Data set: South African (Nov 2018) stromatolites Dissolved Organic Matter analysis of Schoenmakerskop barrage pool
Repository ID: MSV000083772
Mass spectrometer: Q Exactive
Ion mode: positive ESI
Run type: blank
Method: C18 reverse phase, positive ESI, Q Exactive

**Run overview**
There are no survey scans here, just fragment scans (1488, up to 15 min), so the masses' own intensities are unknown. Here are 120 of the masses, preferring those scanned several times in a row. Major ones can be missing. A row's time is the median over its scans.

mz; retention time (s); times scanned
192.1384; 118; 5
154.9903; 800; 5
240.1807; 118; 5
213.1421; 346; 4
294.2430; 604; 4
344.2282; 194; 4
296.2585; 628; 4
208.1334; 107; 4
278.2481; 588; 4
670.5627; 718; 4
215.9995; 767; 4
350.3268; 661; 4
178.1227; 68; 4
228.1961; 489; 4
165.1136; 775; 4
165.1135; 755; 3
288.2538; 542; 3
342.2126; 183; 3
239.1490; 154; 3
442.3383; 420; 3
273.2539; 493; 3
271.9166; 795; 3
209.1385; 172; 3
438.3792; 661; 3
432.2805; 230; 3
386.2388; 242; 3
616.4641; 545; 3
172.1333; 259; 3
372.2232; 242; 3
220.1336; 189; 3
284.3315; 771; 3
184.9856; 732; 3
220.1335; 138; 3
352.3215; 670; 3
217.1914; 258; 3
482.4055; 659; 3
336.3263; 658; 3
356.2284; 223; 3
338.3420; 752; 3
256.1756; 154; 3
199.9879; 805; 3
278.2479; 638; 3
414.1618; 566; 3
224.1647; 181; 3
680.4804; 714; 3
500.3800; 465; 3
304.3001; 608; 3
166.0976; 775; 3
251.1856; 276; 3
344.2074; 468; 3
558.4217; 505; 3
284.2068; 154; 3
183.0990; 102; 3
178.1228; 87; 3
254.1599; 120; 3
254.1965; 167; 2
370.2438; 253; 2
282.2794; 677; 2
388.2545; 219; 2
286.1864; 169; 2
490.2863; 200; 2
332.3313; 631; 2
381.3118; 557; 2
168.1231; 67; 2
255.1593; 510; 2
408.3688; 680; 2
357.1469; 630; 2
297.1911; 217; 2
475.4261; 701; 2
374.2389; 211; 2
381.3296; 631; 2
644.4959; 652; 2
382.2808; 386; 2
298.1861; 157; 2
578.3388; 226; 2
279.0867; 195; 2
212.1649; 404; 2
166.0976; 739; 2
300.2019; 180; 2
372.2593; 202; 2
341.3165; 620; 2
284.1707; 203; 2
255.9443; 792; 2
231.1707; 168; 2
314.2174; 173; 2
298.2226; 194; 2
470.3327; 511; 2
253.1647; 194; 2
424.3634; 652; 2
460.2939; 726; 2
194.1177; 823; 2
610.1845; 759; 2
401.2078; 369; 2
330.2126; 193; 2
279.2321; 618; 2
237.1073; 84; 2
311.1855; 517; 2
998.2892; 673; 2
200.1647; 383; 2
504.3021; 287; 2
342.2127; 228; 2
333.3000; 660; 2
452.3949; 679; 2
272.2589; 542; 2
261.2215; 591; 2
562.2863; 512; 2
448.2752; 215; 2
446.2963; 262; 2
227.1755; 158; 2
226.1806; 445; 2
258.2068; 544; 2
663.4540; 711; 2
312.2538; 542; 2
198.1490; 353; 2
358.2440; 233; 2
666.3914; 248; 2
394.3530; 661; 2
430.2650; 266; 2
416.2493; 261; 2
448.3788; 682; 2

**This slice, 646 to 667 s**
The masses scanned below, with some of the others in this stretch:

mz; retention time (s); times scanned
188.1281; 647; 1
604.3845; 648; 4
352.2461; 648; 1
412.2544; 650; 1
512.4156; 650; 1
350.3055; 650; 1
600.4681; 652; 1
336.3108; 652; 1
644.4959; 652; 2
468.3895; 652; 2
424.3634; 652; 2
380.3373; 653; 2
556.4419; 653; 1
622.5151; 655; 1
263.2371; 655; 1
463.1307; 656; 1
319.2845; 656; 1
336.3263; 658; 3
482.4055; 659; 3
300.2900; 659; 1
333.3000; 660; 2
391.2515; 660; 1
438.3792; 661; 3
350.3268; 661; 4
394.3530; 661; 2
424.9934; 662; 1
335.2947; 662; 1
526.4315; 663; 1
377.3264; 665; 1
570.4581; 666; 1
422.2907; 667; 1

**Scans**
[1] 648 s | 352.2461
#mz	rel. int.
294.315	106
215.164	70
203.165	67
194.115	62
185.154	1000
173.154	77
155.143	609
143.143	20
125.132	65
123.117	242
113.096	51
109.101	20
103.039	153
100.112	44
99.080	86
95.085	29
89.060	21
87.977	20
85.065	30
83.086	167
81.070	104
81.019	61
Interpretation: By mass alone: 155.143 C10H19O+, 123.117 C9H15+, 103.039 C4H7O3+, 83.086 C6H11+, 81.070 C6H9+. Ranked ion formulas (unconfirmed): C18H35NNaO4+, score 0.08.

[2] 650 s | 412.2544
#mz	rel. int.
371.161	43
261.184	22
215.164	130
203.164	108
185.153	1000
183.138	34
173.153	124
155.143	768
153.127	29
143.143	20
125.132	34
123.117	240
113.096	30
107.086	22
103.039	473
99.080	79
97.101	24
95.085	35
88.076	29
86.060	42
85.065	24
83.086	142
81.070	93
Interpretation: Peaks explained: 185.153 C11H21O2+, 155.143 C10H19O+, 103.039 C4H7O3+. Likely formula C18H34O9 ([M+NH4]+, ion C18H38NO9+). Confidence 0.96.

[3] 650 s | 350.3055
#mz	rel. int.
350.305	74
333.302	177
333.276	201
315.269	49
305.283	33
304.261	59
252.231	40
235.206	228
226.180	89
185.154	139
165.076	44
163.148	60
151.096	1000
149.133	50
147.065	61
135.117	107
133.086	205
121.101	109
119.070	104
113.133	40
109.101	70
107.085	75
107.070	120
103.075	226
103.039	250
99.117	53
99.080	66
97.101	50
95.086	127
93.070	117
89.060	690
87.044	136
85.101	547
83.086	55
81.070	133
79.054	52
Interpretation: Assigned product ions: 235.206 C16H27O+, 103.075 C5H11O2+, 85.101 C6H13+. Best ion formula, uncertain: C22H40NO2+. Confidence 0.78.

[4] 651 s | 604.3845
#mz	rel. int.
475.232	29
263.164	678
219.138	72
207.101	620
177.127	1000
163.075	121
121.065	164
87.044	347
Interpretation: Fragments: 263.164 C16H23O3+, 207.101 C12H15O3+, 177.127 C12H17O+. [M+NH4]+ of C34H50O8, probably Cc1cc(CCC(=O)OCCOCCOCCOC(=O)CCc2cc(C)c(O)c(C(C)(C)C)c2)cc(C(C)(C)C)c1O. Confidence 0.85. Class: Benzene and substituted derivatives.
Chance of each structure for C34H50O8 [M+NH4]+:
Cc1cc(CCC(=O)OCCOCCOCCOC(=O)CCc2cc(C)c(O)c(C(C)(C)C)c2)cc(C(C)(C)C)c1O (0.85)
something else (0.15)

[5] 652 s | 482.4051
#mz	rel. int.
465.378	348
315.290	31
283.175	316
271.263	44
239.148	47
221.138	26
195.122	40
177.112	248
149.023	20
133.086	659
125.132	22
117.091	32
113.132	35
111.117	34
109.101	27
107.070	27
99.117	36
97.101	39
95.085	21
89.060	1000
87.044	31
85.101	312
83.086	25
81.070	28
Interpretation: Assigned ions: 465.378 C25H53O7+, 283.175 C12H27O7+, 239.148 C10H23O6+, 85.101 C6H13+. Likely formula C25H52O7 ([M+NH4]+, ion C25H56NO7+). Confidence 0.98.

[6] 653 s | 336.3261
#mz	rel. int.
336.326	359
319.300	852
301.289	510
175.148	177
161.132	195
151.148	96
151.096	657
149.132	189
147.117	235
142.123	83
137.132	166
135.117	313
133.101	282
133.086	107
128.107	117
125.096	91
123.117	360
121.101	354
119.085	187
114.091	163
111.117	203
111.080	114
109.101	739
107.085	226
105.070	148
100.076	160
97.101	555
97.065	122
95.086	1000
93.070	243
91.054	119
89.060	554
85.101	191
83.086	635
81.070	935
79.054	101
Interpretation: Peaks explained: 319.300 C22H39O+, 109.101 C8H13+, 95.086 C7H11+, 81.070 C6H9+. Likely formula C22H41NO ([M+H]+, ion C22H42NO+). Confidence 0.95.

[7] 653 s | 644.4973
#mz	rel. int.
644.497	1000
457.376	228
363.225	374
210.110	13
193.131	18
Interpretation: Fragment formulas: 457.376 C27H50N2NaO2+, 363.225 C18H32N2NaO4+. Likely formula C36H67N3O5 ([M+Na]+, ion C36H67N3NaO5+). Confidence 0.88.

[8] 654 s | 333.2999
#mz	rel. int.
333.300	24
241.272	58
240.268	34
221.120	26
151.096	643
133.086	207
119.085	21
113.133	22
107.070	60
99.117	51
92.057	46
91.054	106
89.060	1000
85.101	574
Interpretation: Fragment formulas: 151.096 C6H15O4+, 107.070 C4H11O3+, 99.117 C7H15+, 91.054 C7H7+, 85.101 C6H13+. The ion is C19H41O4+. Confidence 1.00.

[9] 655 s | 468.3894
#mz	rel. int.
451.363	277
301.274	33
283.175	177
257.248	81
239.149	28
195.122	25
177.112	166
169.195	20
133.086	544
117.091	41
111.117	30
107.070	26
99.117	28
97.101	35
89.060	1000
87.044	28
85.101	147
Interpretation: Precursor loses NH3 to 451.363. Peaks explained: 451.363 C24H51O7+, 283.175 C12H27O7+, 257.248 C16H33O2+, 85.101 C6H13+. Likely formula C24H50O7 ([M+NH4]+, ion C24H54NO7+). Confidence 0.82. Class: Organooxygen compounds.
Chance of each structure for C24H50O7 [M+NH4]+:
Hexaethylene glycol monododecyl ether, CCCCCCCCCCCCOCCOCCOCCOCCOCCOCCO (0.23)
CCCCCCCCCCC(C)OCCOCCOCCOCCOCCOCCO (in silico) (0.05)
something else (0.72)

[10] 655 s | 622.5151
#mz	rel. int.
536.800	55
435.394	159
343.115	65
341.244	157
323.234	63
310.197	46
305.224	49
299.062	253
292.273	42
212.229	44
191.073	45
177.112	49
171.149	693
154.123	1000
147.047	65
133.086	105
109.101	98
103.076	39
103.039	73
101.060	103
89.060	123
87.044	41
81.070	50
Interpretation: Comes out with scan 7, and the two masses fit one molecule, C36H67N3O5, as [M+Na]+ there and [M+H]+ here. Without that clue: By mass alone: 171.149 C9H19N2O+, 154.123 C9H16NO+, 133.086 C6H13O3+, 101.060 C5H9O2+, 89.060 C4H9O2+.

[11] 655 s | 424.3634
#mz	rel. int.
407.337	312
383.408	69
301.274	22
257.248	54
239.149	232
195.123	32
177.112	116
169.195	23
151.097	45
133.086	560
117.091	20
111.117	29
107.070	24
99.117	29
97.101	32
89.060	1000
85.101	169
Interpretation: Precursor loses NH3 to 407.337. Assigned ions: 407.337 C22H47O6+, 239.149 C10H23O6+, 151.097 C6H15O4+, 85.101 C6H13+. [M+NH4]+ of C22H46O6; a weak lead is Laureth-5, CCCCCCCCCCCCOCCOCCOCCOCCOCCO or something close to it. Confidence 0.54.

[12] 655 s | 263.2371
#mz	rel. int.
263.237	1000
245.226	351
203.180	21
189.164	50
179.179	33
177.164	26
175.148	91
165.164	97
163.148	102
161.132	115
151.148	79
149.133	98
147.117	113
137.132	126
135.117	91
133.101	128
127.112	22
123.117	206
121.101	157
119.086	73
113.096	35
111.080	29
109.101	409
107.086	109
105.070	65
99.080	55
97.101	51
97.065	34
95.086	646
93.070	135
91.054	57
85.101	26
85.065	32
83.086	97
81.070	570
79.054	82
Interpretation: Fragments: 109.101 C8H13+, 95.086 C7H11+, 81.070 C6H9+. The ion is C18H31O+. Confidence 1.00.

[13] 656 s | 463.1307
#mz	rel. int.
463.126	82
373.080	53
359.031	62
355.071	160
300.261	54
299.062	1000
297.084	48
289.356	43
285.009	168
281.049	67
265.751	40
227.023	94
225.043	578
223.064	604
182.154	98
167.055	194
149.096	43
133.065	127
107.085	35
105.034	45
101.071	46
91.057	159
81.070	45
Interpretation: Reads as siloxane background ion. Confidence 0.99.

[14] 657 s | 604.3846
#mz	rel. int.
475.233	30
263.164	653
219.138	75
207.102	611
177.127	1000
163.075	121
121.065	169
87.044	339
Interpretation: Fragment formulas: 263.164 C16H23O3+, 207.102 C12H15O3+, 177.127 C12H17O+, 87.044 C4H7O2+. [M+NH4]+ of C34H50O8, probably Cc1cc(CCC(=O)OCCOCCOCCOC(=O)CCc2cc(C)c(O)c(C(C)(C)C)c2)cc(C(C)(C)C)c1O. Confidence 0.85. Class: Benzene and substituted derivatives.
Chance of each structure for C34H50O8 [M+NH4]+:
Cc1cc(CCC(=O)OCCOCCOCCOC(=O)CCc2cc(C)c(O)c(C(C)(C)C)c2)cc(C(C)(C)C)c1O (0.85)
something else (0.15)

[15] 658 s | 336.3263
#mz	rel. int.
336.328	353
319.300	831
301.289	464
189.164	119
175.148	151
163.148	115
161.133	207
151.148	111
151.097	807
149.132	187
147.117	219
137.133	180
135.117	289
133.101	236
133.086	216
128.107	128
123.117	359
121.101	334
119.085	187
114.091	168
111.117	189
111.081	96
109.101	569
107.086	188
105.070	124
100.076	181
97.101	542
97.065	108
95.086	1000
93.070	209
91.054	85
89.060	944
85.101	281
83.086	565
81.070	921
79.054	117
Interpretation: Precursor loses NH3 to 319.300, H2O + NH3 to 301.289. Assigned product ions: 319.300 C22H39O+, 109.101 C8H13+, 97.101 C7H13+, 95.086 C7H11+, 83.086 C6H11+, 81.070 C6H9+. Best ion formula, uncertain: C22H42NO+. Confidence 0.87.

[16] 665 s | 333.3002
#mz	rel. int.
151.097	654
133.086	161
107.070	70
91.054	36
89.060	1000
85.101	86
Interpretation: [M+H]+ of C19H40O4; a weak lead is 2-[2-(2-tridecoxyethoxy)ethoxy]ethanol, CCCCCCCCCCCCCOCCOCCOCCO or something close to it. Confidence 0.62. Class: Organooxygen compounds.

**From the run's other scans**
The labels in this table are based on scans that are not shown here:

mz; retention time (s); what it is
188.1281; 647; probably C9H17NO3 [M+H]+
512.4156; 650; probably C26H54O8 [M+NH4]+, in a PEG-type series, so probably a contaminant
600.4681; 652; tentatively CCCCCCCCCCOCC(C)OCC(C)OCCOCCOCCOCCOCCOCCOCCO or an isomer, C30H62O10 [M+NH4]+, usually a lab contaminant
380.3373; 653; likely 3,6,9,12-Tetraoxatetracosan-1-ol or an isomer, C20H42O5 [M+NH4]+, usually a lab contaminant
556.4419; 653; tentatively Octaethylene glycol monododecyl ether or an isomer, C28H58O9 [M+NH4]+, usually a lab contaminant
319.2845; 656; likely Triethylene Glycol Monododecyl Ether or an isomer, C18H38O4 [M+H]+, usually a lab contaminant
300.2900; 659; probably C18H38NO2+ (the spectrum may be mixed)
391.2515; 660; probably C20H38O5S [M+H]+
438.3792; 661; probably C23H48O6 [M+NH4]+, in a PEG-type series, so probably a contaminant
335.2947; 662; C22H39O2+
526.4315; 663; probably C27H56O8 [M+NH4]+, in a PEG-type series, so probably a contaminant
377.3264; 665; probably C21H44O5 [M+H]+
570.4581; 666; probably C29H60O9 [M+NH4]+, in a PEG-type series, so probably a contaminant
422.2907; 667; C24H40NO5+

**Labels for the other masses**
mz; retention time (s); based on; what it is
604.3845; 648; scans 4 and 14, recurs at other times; likely Cc1cc(CCC(=O)OCCOCCOCCOC(=O)CCc2cc(C)c(O)c(C(C)(C)C)c2)cc(C(C)(C)C)c1O, C34H50O8 [M+NH4]+, usually a lab contaminant (perhaps background, or a peak's tail)
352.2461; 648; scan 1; unknown
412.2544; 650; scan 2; probably C18H34O9 [M+NH4]+
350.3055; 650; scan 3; tentatively C22H40NO2+
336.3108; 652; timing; probably [M+NH4]+ of the molecule that gives 319.2845 (likely Triethylene Glycol Monododecyl Ether or an isomer), usually a lab contaminant
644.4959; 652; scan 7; probably C36H67N3O5 [M+Na]+
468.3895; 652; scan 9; probably C24H50O7 [M+NH4]+, in a PEG-type series, so probably a contaminant
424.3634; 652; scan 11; tentatively Laureth-5 or an isomer, C22H46O6 [M+NH4]+, usually a lab contaminant
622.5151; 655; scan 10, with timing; probably [M+H]+ of the molecule that gives 644.4959 (C36H67N3O5)
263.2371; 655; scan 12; C18H31O+
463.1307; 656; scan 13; probably a siloxane background ion
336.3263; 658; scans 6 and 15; probably C22H41NO [M+H]+
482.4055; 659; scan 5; probably C25H52O7 [M+NH4]+, in a PEG-type series, so probably a contaminant
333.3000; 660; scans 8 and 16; tentatively 2-[2-(2-tridecoxyethoxy)ethoxy]ethanol or an isomer, C19H40O4 [M+H]+, usually a lab contaminant
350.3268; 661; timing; probably [M+NH4]+ of the molecule that gives 333.3000 (tentatively 2-[2-(2-tridecoxyethoxy)ethoxy]ethanol or an isomer), usually a lab contaminant
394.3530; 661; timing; probably [M+NH4]+ of the molecule that gives 377.3264 (C21H44O5)
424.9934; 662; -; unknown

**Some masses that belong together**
- At 652 s, 2 masses probably come from one molecule, C36H67N3O5: 644.4959 [M+Na]+ and 622.5151 [M+H]+.
- At 656 s, 2 masses probably come from one molecule, likely Triethylene Glycol Monododecyl Ether or an isomer (C18H38O4), usually a lab contaminant: 319.2845 [M+H]+ and 336.3108 [M+NH4]+.
- At 660 s, 2 masses probably come from one molecule, tentatively 2-[2-(2-tridecoxyethoxy)ethoxy]ethanol or an isomer (C19H40O4), usually a lab contaminant: 333.3000 [M+H]+ and 350.3268 [M+NH4]+.
- At 665 s, 2 masses probably come from one molecule, C21H44O5: 377.3264 [M+H]+ and 394.3530 [M+NH4]+.